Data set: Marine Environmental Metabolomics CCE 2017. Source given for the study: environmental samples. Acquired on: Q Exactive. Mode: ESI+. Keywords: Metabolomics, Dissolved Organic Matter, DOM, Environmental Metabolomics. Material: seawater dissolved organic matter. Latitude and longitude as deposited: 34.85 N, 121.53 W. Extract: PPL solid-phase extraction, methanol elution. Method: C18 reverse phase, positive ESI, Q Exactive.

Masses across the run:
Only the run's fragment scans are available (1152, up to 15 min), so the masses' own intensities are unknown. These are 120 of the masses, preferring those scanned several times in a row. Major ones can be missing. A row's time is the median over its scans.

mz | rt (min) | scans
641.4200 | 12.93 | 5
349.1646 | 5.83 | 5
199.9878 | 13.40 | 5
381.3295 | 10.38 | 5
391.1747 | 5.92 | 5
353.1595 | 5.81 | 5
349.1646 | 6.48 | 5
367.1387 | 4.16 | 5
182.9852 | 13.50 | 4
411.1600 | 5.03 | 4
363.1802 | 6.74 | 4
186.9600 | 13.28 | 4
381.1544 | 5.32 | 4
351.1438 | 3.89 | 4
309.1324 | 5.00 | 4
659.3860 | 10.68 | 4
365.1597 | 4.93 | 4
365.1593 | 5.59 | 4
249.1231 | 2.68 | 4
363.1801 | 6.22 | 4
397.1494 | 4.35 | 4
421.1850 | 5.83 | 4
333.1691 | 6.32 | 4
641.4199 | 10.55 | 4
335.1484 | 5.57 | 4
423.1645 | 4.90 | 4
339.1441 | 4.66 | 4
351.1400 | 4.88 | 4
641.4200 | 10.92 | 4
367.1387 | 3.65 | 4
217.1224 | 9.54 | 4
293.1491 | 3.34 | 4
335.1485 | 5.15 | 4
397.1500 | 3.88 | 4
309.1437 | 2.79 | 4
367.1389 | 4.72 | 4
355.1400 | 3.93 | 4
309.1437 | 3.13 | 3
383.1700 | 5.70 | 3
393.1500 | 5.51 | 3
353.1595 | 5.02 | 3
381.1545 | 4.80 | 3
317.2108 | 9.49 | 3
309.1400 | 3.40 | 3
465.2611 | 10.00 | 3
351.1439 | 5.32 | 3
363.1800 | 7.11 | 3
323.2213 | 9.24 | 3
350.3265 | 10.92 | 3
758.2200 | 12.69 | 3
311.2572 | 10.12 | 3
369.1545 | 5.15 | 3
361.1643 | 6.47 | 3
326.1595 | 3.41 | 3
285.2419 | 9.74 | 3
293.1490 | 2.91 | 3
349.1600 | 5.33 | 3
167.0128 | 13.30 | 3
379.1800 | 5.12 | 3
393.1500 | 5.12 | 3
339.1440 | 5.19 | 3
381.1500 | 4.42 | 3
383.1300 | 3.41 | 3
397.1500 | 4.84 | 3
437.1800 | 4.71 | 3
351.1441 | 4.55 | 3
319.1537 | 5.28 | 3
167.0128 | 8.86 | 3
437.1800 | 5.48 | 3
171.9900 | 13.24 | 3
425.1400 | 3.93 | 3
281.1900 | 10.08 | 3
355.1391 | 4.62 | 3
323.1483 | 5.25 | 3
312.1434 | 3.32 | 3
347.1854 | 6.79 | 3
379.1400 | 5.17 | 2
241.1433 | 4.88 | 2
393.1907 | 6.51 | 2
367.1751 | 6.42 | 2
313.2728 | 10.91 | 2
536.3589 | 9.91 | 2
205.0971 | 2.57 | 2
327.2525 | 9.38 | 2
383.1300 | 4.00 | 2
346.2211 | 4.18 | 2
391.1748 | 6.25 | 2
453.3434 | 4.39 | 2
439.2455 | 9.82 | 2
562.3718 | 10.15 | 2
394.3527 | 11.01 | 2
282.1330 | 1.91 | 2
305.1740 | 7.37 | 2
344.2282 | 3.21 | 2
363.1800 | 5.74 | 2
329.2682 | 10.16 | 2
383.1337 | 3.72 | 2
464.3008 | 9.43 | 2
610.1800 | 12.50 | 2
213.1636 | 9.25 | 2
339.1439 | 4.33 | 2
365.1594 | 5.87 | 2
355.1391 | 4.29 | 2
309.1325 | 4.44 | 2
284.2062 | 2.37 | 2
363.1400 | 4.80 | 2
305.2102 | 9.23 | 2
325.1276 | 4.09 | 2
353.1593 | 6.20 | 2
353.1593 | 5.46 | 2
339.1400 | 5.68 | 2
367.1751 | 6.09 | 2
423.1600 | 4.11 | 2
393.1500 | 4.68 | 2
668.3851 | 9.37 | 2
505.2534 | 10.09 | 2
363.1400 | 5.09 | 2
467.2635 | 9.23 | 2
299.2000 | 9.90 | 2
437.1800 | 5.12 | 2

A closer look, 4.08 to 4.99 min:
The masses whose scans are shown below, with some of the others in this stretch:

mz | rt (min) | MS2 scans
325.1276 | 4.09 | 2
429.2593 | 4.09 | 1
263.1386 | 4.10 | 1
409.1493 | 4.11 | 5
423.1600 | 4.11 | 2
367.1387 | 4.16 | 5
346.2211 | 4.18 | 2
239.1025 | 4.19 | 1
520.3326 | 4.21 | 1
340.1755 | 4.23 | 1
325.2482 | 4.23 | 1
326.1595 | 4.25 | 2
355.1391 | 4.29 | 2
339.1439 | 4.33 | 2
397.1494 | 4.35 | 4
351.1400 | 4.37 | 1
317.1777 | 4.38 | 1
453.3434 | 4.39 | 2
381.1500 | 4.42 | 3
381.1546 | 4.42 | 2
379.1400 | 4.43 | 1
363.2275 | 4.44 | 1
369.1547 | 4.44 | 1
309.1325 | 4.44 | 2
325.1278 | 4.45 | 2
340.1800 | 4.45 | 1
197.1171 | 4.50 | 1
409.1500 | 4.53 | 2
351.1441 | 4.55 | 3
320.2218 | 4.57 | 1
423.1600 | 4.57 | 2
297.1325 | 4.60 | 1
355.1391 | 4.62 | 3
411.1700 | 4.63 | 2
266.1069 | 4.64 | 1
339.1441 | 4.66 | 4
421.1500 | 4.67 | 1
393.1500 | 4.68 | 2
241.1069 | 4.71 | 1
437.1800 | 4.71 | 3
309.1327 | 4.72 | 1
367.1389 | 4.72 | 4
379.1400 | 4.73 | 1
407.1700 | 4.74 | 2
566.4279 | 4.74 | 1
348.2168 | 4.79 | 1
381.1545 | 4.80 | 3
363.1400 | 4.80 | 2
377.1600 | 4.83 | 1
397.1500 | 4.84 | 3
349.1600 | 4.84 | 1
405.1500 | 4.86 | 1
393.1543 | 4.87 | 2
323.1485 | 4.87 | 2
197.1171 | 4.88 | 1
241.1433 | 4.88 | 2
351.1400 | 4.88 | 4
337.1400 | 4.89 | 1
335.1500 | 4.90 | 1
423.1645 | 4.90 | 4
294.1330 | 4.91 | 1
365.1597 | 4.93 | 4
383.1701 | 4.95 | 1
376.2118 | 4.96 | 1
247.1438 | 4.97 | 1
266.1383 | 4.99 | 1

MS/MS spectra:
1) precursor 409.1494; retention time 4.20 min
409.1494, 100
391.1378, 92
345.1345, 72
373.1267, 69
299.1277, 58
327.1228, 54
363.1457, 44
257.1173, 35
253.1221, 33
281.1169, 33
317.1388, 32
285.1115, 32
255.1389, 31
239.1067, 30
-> Tentatively Eurycomanone, C=C1C(O)C2(O)OCC34C(CC5C(C)=CC(=O)C(O)C5(C)C23)OC(=O)C(O)C14O or a related isomer (C20H24O9, [M+H]+).
Assigned peaks:
  409.1494 C20H25O9+ (precursor)
  391.1378 C20H23O8+ (H2O lost)
  345.1345 C19H21O6+ (CH2O2 + H2O lost)
  327.1228 C19H19O5+
  317.1388 C18H21O5+ (C2H4O4 lost)
  299.1277 C18H19O4+ (C2H6O5 lost)
  285.1115 C17H17O4+ (C3H8O5 lost)
  281.1169 C18H17O3+
  257.1173 C16H17O3+ (C4H8O6 lost)
  255.1389 C17H19O2+ (C3H6O7 lost)
  253.1221 C17H17O2+ (C3H8O7 lost)
  239.1067 C16H15O2+ (C4H10O7 lost)
Candidates for C20H24O9 [M+H]+, with the chance of each:
  Eurycomanone, C=C1C(O)C2(O)OCC34C(CC5C(C)=CC(=O)C(O)C5(C)C23)OC(=O)C(O)C14O: 0.19
  CC1C(=O)OC2C(O)C34C5CC(C(C)(C)C)C36CC(=O)OC6OC4(C(=O)O5)C12O: 0.09
  CC1=CC(=O)C(O)C2(C)C1CC1OC(=O)C(O)C3(O)C(C)C4(O)C(=O)OCC13C42: 0.07
  not listed: 0.65

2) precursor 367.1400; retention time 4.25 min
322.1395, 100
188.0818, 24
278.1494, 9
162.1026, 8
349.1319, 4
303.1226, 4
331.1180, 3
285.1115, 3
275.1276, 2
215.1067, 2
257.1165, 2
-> Ion formula probably C18H23O8+. This scan alone may not settle the call.

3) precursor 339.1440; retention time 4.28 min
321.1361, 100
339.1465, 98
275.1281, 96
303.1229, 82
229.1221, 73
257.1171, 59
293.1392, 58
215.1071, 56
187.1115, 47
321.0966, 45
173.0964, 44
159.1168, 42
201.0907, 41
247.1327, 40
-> Neutral losses: 2 H2O to 303.1229, CH2O2 to 293.1392, CH2O2 + H2O to 275.1281. Fragments with one fitting formula: 159.1168 C12H15+.

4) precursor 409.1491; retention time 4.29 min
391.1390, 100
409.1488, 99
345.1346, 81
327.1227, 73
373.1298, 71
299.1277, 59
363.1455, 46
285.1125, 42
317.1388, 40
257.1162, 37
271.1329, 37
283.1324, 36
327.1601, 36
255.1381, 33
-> Tentatively Eurycomanone, C=C1C(O)C2(O)OCC34C(CC5C(C)=CC(=O)C(O)C5(C)C23)OC(=O)C(O)C14O or a related isomer (C20H24O9, [M+H]+).
Assigned peaks:
  409.1488 C20H25O9+ (precursor)
  391.1390 C20H23O8+ (H2O lost)
  373.1298 C20H21O7+ (2 H2O lost)
  345.1346 C19H21O6+ (CH2O2 + H2O lost)
  327.1227 C19H19O5+
  317.1388 C18H21O5+ (C2H4O4 lost)
  299.1277 C18H19O4+ (C2H6O5 lost)
  285.1125 C17H17O4+ (C3H8O5 lost)
  283.1324 C18H19O3+ (C2H6O6 lost)
  271.1329 C17H19O3+ (C3H6O6 lost)
  255.1381 C17H19O2+ (C3H6O7 lost)
Candidates for C20H24O9 [M+H]+, with the chance of each:
  Eurycomanone, C=C1C(O)C2(O)OCC34C(CC5C(C)=CC(=O)C(O)C5(C)C23)OC(=O)C(O)C14O: 0.19
  CC1C(=O)OC2C(O)C34C5CC(C(C)(C)C)C36CC(=O)OC6OC4(C(=O)O5)C12O: 0.09
  CC1=CC(=O)C(O)C2(C)C1CC1OC(=O)C(O)C3(O)C(C)C4(O)C(=O)OCC13C42: 0.07
  not listed: 0.65

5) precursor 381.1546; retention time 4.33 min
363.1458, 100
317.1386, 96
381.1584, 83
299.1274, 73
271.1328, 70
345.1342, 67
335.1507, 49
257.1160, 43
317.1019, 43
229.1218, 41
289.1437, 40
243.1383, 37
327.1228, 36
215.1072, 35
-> Neutral losses: 2 H2O to 345.1342, 3 H2O to 327.1228, CH2O2 + H2O to 317.1386.

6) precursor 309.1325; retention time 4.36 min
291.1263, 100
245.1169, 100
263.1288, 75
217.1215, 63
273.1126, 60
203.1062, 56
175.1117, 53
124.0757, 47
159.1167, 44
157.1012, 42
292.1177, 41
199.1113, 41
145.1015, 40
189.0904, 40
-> Neutral losses: 2 H2O to 273.1126, CH2O2 + H2O to 245.1169. Fragments with one fitting formula: 159.1167 C12H15+, 157.1012 C12H13+, 124.0757 C7H10NO+.

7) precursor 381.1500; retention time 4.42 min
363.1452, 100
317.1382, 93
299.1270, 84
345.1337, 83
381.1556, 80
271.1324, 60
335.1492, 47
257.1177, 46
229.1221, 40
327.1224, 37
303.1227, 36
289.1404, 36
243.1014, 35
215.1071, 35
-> Reads as calcium adduct ion (CaC14H31NO6S+).

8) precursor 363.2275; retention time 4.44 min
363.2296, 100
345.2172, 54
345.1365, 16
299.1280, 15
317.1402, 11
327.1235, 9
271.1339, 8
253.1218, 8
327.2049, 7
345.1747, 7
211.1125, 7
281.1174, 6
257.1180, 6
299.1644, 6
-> Neutral losses: H2O to 345.2172.

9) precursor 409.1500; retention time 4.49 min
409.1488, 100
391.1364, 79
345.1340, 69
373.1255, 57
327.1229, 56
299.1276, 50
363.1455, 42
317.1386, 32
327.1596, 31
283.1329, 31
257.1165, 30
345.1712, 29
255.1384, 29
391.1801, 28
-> Composition C20H25O9+; not identified further.
Assigned peaks:
  409.1488 C20H25O9+ (precursor)
  345.1340 C19H21O6+ (CH2O2 + H2O lost)
  327.1229 C19H19O5+
  317.1386 C18H21O5+ (C2H4O4 lost)
  299.1276 C18H19O4+ (C2H6O5 lost)
  283.1329 C18H19O3+ (C2H6O6 lost)
  257.1165 C16H17O3+ (C4H8O6 lost)
  255.1384 C17H19O2+ (C3H6O7 lost)

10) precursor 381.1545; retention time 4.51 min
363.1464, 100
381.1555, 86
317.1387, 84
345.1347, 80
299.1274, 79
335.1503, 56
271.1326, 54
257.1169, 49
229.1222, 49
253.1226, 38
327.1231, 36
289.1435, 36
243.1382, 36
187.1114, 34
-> Likely formula C19H24O8 ([M+H]+, ion C19H25O8+).
Assigned peaks:
  381.1555 C19H25O8+ (precursor)
  345.1347 C19H21O6+ (2 H2O lost)
  335.1503 C18H23O6+ (CH2O2 lost)
  327.1231 C19H19O5+ (3 H2O lost)
  317.1387 C18H21O5+ (CH2O2 + H2O lost)
  299.1274 C18H19O4+
  289.1435 C17H21O4+ (C2H4O4 lost)
  271.1326 C17H19O3+ (C2H6O5 lost)
  257.1169 C16H17O3+ (C3H8O5 lost)
  253.1226 C17H17O2+
  243.1382 C16H19O2+ (C3H6O6 lost)
  229.1222 C15H17O2+ (C4H8O6 lost)
  187.1114 C13H15O+ (C6H10O7 lost)

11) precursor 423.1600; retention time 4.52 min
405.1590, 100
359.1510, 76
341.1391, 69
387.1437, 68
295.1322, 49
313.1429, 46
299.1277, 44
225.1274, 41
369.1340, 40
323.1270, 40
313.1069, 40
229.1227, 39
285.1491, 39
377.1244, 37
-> Reads as calcium adduct ion (CaC16H33NO7S+). This scan alone may not settle the call.

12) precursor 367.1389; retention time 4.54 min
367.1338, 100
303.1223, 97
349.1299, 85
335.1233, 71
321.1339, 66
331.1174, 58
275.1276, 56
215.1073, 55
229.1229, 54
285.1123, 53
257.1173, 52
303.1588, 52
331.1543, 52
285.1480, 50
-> Neutral losses: 2 H2O to 331.1174, CH2O2 to 321.1339, CH2O2 + H2O to 303.1223.

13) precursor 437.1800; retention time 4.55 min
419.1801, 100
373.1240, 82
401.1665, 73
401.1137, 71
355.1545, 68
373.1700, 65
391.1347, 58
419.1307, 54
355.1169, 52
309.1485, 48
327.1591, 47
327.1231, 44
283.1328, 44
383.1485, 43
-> Likely formula C22H28O9 ([M+H]+, ion C22H29O9+). This scan alone may not settle the call.
Assigned peaks:
  383.1485 C22H23O6+ (3 H2O lost)
  355.1545 C21H23O5+
  355.1169 C20H19O6+
  327.1591 C20H23O4+ (C2H6O5 lost)
  327.1231 C19H19O5+
  309.1485 C20H21O3+
  283.1328 C18H19O3+ (C4H10O6 lost)

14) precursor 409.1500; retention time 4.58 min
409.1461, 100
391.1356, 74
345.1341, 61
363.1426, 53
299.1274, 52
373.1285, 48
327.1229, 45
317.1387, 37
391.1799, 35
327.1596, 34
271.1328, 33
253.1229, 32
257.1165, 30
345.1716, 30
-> Neutral losses: 2 H2O to 373.1285, CH2O2 + H2O to 345.1341.

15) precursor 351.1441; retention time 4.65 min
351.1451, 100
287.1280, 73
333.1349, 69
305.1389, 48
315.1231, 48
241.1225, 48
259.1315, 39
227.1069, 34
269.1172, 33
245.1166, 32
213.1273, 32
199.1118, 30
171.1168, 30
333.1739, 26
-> Likely formula C18H22O7 ([M+H]+, ion C18H23O7+).
Assigned peaks:
  351.1451 C18H23O7+ (precursor)
  315.1231 C18H19O5+ (2 H2O lost)
  305.1389 C17H21O5+ (CH2O2 lost)
  287.1280 C17H19O4+ (CH2O2 + H2O lost)
  269.1172 C17H17O3+
  245.1166 C15H17O3+ (C3H6O4 lost)
  241.1225 C16H17O2+ (C2H6O5 lost)
  227.1069 C15H15O2+ (C3H8O5 lost)
  213.1273 C15H17O+ (C3H6O6 lost)
  199.1118 C14H15O+ (C4H8O6 lost)
  171.1168 C13H15+ (C5H8O7 lost)

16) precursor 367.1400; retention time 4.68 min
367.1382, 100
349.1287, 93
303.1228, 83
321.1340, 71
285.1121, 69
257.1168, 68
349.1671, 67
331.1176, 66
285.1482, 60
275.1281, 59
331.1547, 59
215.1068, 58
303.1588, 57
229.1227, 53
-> Likely formula C18H22O8 ([M+H]+, ion C18H23O8+).
Assigned peaks:
  367.1382 C18H23O8+ (precursor)
  349.1287 C18H21O7+ (H2O lost)
  331.1176 C18H19O6+ (2 H2O lost)
  321.1340 C17H21O6+ (CH2O2 lost)
  303.1228 C17H19O5+ (CH2O2 + H2O lost)
  285.1121 C17H17O4+
  275.1281 C16H19O4+ (C2H4O4 lost)
  257.1168 C16H17O3+ (C2H6O5 lost)
  229.1227 C15H17O2+ (C3H6O6 lost)
  215.1068 C14H15O2+ (C4H8O6 lost)

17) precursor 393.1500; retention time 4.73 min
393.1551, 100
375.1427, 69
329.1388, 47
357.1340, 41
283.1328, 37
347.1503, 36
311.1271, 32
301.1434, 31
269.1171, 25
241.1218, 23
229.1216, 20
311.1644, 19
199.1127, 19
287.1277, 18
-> Reads as calcium adduct ion (CaC15H31NO6S+).

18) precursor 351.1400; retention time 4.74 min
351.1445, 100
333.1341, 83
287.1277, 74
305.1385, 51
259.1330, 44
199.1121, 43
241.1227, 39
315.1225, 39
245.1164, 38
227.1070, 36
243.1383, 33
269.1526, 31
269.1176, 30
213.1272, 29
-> Reads as calcium adduct ion (CaC18H28O2Cl+).

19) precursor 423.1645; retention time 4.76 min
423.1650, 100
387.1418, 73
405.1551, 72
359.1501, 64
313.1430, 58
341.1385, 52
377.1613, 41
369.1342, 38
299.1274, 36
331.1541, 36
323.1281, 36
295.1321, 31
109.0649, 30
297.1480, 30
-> Likely formula C21H26O9 ([M+H]+, ion C21H27O9+). Likely class: Prenol lipids.
Assigned peaks:
  423.1650 C21H27O9+ (precursor)
  405.1551 C21H25O8+ (H2O lost)
  369.1342 C21H21O6+ (3 H2O lost)
  359.1501 C20H23O6+ (CH2O2 + H2O lost)
  341.1385 C20H21O5+
  331.1541 C19H23O5+ (C2H4O4 lost)
  323.1281 C20H19O4+
  313.1430 C19H21O4+ (C2H6O5 lost)
  299.1274 C18H19O4+ (C3H8O5 lost)
  297.1480 C19H21O3+ (C2H6O6 lost)
  295.1321 C19H19O3+
  109.0649 C7H9O+

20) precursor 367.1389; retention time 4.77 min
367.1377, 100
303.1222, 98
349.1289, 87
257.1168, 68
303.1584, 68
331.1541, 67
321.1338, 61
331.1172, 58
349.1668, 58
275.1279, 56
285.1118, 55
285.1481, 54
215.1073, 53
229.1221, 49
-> Likely formula C18H22O8 ([M+H]+, ion C18H23O8+).
Assigned peaks:
  367.1377 C18H23O8+ (precursor)
  349.1289 C18H21O7+ (H2O lost)
  331.1172 C18H19O6+ (2 H2O lost)
  321.1338 C17H21O6+ (CH2O2 lost)
  303.1222 C17H19O5+ (CH2O2 + H2O lost)
  285.1118 C17H17O4+
  275.1279 C16H19O4+ (C2H4O4 lost)
  257.1168 C16H17O3+ (C2H6O5 lost)
  229.1221 C15H17O2+ (C3H6O6 lost)
  215.1073 C14H15O2+ (C4H8O6 lost)

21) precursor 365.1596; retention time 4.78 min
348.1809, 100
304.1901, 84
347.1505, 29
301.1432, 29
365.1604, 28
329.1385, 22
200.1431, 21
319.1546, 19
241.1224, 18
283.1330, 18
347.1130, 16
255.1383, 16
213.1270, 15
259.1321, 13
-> Likely formula C19H24O7 ([M+H]+, ion C19H25O7+).

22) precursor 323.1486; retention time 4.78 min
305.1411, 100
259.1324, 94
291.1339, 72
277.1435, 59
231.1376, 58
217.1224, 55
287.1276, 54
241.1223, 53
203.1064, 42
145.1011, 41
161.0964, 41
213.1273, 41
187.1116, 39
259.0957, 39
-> Neutral losses: 2 H2O to 287.1276, CH2O2 to 277.1435, CH2O2 + H2O to 259.1324, C6H10O5 to 161.0964.

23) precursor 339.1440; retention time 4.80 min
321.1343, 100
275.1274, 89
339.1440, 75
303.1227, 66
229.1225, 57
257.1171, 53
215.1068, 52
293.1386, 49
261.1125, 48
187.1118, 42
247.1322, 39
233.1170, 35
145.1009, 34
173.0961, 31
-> Likely formula C17H22O7 ([M+H]+, ion C17H23O7+).
Assigned peaks:
  339.1440 C17H23O7+ (precursor)
  321.1343 C17H21O6+ (H2O lost)
  303.1227 C17H19O5+ (2 H2O lost)
  293.1386 C16H21O5+ (CH2O2 lost)
  275.1274 C16H19O4+ (CH2O2 + H2O lost)
  261.1125 C15H17O4+ (C2H6O3 lost)
  257.1171 C16H17O3+
  247.1322 C15H19O3+ (C2H4O4 lost)
  233.1170 C14H17O3+ (C3H6O4 lost)
  229.1225 C15H17O2+ (C2H6O5 lost)
  215.1068 C14H15O2+ (C3H8O5 lost)
  187.1118 C13H15O+ (C4H8O6 lost)
  173.0961 C12H13O+ (C5H10O6 lost)

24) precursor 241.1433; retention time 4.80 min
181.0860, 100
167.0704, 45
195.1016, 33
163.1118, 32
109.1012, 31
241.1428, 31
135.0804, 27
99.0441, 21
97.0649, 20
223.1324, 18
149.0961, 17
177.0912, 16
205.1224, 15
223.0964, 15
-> Likely formula C13H20O4 ([M+H]+, ion C13H21O4+).
Assigned peaks:
  241.1428 C13H21O4+ (precursor)
  223.1324 C13H19O3+ (H2O lost)
  205.1224 C13H17O2+ (2 H2O lost)
  195.1016 C11H15O3+ (C2H6O lost)
  181.0860 C10H13O3+ (C3H8O lost)
  177.0912 C11H13O2+
  167.0704 C9H11O3+ (C4H10O lost)
  163.1118 C11H15O+ (C2H6O3 lost)
  149.0961 C10H13O+ (C3H8O3 lost)
  135.0804 C9H11O+ (C4H10O3 lost)
  109.1012 C8H13+ (C5H8O4 lost)
  99.0441 C5H7O2+ (C8H14O2 lost)
  97.0649 C6H9O+ (C7H12O3 lost)

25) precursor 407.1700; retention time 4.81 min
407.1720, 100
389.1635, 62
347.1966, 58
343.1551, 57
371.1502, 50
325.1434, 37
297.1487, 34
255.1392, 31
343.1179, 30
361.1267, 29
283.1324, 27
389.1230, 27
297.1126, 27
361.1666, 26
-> Likely formula C21H26O8 ([M+H]+, ion C21H27O8+).
Assigned peaks:
  407.1720 C21H27O8+ (precursor)
  371.1502 C21H23O6+ (2 H2O lost)
  343.1551 C20H23O5+ (CH2O2 + H2O lost)
  343.1179 C19H19O6+
  325.1434 C20H21O4+
  297.1487 C19H21O3+ (C2H6O5 lost)
  297.1126 C18H17O4+
  283.1324 C18H19O3+ (C3H8O5 lost)

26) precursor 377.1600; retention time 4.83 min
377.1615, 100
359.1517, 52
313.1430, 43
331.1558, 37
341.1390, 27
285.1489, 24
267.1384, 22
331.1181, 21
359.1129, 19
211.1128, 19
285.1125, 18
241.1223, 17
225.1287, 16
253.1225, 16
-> Likely formula C20H24O7 ([M+H]+, ion C20H25O7+).
Assigned peaks:
  377.1615 C20H25O7+ (precursor)
  341.1390 C20H21O5+ (2 H2O lost)
  331.1181 C18H19O6+ (C2H6O lost)
  313.1430 C19H21O4+ (CH2O2 + H2O lost)
  285.1489 C18H21O3+ (C2H4O4 lost)
  285.1125 C17H17O4+ (C3H8O3 lost)
  267.1384 C18H19O2+ (C2H6O5 lost)
  253.1225 C17H17O2+ (C3H8O5 lost)
  241.1223 C16H17O2+ (C4H8O5 lost)
  211.1128 C15H15O+ (C5H10O6 lost)
Candidates for C20H24O7 [M+H]+, with the chance of each:
  Ailanthone, C=C1C(O)C2(O)OCC34C(CC5C(C)=CC(=O)C(O)C5(C)C23)OC(=O)CC14: 0.07
  CC1C(=O)OC2CC34C5CC(C(C)(C)C)C36CC(=O)OC6OC4(C(=O)O5)C21: 0.05
  Shinjudilactone, CC1=CC(=O)C(O)C2(C)C1CC1OC(=O)CC3C(C)C4(O)C(=O)OCC13C42: 0.05
  not listed: 0.83

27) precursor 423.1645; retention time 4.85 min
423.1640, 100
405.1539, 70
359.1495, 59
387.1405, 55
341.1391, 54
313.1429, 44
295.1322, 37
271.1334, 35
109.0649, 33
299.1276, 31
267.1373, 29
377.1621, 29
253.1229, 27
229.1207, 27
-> Likely formula C21H26O9 ([M+H]+, ion C21H27O9+). Likely class: Prenol lipids.
Assigned peaks:
  423.1640 C21H27O9+ (precursor)
  405.1539 C21H25O8+ (H2O lost)
  359.1495 C20H23O6+ (CH2O2 + H2O lost)
  341.1391 C20H21O5+
  313.1429 C19H21O4+ (C2H6O5 lost)
  299.1276 C18H19O4+ (C3H8O5 lost)
  295.1322 C19H19O3+
  271.1334 C17H19O3+ (C4H8O6 lost)
  267.1373 C18H19O2+ (C3H8O7 lost)
  253.1229 C17H17O2+ (C4H10O7 lost)
  109.0649 C7H9O+

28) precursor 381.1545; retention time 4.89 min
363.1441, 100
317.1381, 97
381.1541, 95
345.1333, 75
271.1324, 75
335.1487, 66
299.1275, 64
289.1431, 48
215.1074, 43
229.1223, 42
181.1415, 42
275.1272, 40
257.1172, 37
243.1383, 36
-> Likely formula C19H24O8 ([M+H]+, ion C19H25O8+).
Assigned peaks:
  381.1541 C19H25O8+ (precursor)
  363.1441 C19H23O7+ (H2O lost)
  345.1333 C19H21O6+ (2 H2O lost)
  335.1487 C18H23O6+ (CH2O2 lost)
  317.1381 C18H21O5+ (CH2O2 + H2O lost)
  299.1275 C18H19O4+
  289.1431 C17H21O4+ (C2H4O4 lost)
  275.1272 C16H19O4+ (C3H6O4 lost)
  271.1324 C17H19O3+ (C2H6O5 lost)
  257.1172 C16H17O3+ (C3H8O5 lost)
  243.1383 C16H19O2+ (C3H6O6 lost)
  229.1223 C15H17O2+ (C4H8O6 lost)
  215.1074 C14H15O2+ (C5H10O6 lost)

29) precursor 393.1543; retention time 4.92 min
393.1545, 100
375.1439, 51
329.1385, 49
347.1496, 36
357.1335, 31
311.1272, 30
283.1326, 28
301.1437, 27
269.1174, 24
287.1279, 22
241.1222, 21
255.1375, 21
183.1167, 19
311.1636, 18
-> Composition C20H25O8+; not identified further.
Assigned peaks:
  393.1545 C20H25O8+ (precursor)
  375.1439 C20H23O7+ (H2O lost)
  357.1335 C20H21O6+ (2 H2O lost)
  347.1496 C19H23O6+ (CH2O2 lost)
  329.1385 C19H21O5+ (CH2O2 + H2O lost)
  311.1272 C19H19O4+
  301.1437 C18H21O4+ (C2H4O4 lost)
  287.1279 C17H19O4+ (C3H6O4 lost)
  283.1326 C18H19O3+ (C2H6O5 lost)
  269.1174 C17H17O3+ (C3H8O5 lost)
  255.1375 C17H19O2+ (C3H6O6 lost)
  241.1222 C16H17O2+ (C4H8O6 lost)
  183.1167 C14H15+

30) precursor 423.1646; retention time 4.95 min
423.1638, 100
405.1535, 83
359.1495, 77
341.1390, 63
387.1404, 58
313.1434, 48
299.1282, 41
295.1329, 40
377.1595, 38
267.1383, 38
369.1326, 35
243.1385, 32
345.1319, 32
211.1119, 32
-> Likely formula C21H26O9 ([M+H]+, ion C21H27O9+). Likely class: Prenol lipids.
Assigned peaks:
  423.1638 C21H27O9+ (precursor)
  405.1535 C21H25O8+ (H2O lost)
  377.1595 C20H25O7+ (CH2O2 lost)
  369.1326 C21H21O6+ (3 H2O lost)
  359.1495 C20H23O6+ (CH2O2 + H2O lost)
  341.1390 C20H21O5+
  313.1434 C19H21O4+ (C2H6O5 lost)
  299.1282 C18H19O4+ (C3H8O5 lost)
  295.1329 C19H19O3+
  267.1383 C18H19O2+ (C3H8O7 lost)
  243.1385 C16H19O2+ (C5H8O7 lost)
  211.1119 C15H15O+

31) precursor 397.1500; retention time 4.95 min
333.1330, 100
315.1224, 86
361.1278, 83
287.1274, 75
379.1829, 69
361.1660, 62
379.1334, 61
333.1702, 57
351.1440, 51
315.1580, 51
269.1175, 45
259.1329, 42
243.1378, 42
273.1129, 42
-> Likely formula C19H24O9 ([M+H]+, ion C19H25O9+).
Assigned peaks:
  361.1278 C19H21O7+ (2 H2O lost)
  351.1440 C18H23O7+ (CH2O2 lost)
  333.1330 C18H21O6+ (CH2O2 + H2O lost)
  315.1224 C18H19O5+
  287.1274 C17H19O4+ (C2H6O5 lost)
  273.1129 C16H17O4+ (C3H8O5 lost)
  269.1175 C17H17O3+
  259.1329 C16H19O3+ (C3H6O6 lost)
  243.1378 C16H19O2+ (C3H6O7 lost)

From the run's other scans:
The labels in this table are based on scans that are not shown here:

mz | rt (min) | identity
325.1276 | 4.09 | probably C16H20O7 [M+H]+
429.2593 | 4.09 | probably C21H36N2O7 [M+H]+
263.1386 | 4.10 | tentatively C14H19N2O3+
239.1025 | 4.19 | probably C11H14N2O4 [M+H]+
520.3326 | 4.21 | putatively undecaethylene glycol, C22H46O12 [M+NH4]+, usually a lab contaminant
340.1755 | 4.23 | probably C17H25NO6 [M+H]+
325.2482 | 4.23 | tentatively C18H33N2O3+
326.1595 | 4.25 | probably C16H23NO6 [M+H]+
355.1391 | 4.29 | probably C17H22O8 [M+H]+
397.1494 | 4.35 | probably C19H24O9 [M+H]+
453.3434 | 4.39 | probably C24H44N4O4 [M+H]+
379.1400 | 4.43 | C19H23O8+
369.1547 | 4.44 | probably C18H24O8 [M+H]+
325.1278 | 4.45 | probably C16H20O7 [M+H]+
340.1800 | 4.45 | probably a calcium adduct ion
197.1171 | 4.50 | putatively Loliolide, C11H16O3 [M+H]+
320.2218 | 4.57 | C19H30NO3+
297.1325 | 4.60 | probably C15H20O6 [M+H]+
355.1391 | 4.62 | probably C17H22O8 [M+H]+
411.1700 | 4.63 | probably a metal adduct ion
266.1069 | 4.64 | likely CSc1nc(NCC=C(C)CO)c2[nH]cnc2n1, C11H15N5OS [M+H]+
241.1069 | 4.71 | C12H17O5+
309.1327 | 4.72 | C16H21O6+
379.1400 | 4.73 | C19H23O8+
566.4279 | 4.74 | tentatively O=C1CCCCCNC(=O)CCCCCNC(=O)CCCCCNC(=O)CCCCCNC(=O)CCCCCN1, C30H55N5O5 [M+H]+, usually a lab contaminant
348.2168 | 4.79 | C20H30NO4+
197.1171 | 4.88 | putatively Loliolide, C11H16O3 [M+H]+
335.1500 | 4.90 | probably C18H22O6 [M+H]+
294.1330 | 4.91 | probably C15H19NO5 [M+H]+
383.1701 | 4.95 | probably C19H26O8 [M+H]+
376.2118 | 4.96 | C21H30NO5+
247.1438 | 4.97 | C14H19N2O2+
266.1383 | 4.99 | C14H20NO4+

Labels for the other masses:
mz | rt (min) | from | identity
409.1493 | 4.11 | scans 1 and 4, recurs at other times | tentatively Eurycomanone or an isomer, C20H24O9 [M+H]+ (perhaps background, or a peak's tail)
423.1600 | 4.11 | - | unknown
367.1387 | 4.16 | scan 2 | tentatively C18H23O8+
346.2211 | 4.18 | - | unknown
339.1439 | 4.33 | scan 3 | unknown
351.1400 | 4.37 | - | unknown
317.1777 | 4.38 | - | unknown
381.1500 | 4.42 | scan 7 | probably a calcium adduct ion
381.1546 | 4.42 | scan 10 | probably C19H24O8 [M+H]+
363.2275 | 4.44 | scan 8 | unknown
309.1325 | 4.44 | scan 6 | unknown
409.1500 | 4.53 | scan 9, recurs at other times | C20H25O9+ (perhaps background, or a peak's tail)
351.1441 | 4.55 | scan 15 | probably C18H22O7 [M+H]+
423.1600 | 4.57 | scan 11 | probably a calcium adduct ion
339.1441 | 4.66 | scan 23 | probably C17H22O7 [M+H]+
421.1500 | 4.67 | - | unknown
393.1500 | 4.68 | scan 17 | probably a calcium adduct ion
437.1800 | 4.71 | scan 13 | probably C22H28O9 [M+H]+
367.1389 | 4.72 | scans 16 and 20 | probably C18H22O8 [M+H]+
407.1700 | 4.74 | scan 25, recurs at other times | probably C21H26O8 [M+H]+ (perhaps background, or a peak's tail)
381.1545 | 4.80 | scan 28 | probably C19H24O8 [M+H]+
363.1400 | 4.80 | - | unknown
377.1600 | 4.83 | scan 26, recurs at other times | probably C20H24O7 [M+H]+ (perhaps background, or a peak's tail)
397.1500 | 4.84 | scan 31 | probably C19H24O9 [M+H]+
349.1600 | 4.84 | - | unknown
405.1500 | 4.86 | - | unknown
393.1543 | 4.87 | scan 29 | C20H25O8+
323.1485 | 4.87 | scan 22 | unknown
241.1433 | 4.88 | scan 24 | probably C13H20O4 [M+H]+
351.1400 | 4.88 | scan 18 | probably a calcium adduct ion
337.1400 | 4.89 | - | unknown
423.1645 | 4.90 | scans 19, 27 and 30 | probably C21H26O9 [M+H]+
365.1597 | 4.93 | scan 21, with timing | probably [M+H-H2O]+ of the molecule that gives 383.1701 (C19H26O8)

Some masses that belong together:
- At 4.95 min, 2 masses probably come from one molecule, C19H26O8: 383.1701 [M+H]+ and 365.1597 [M+H-H2O]+.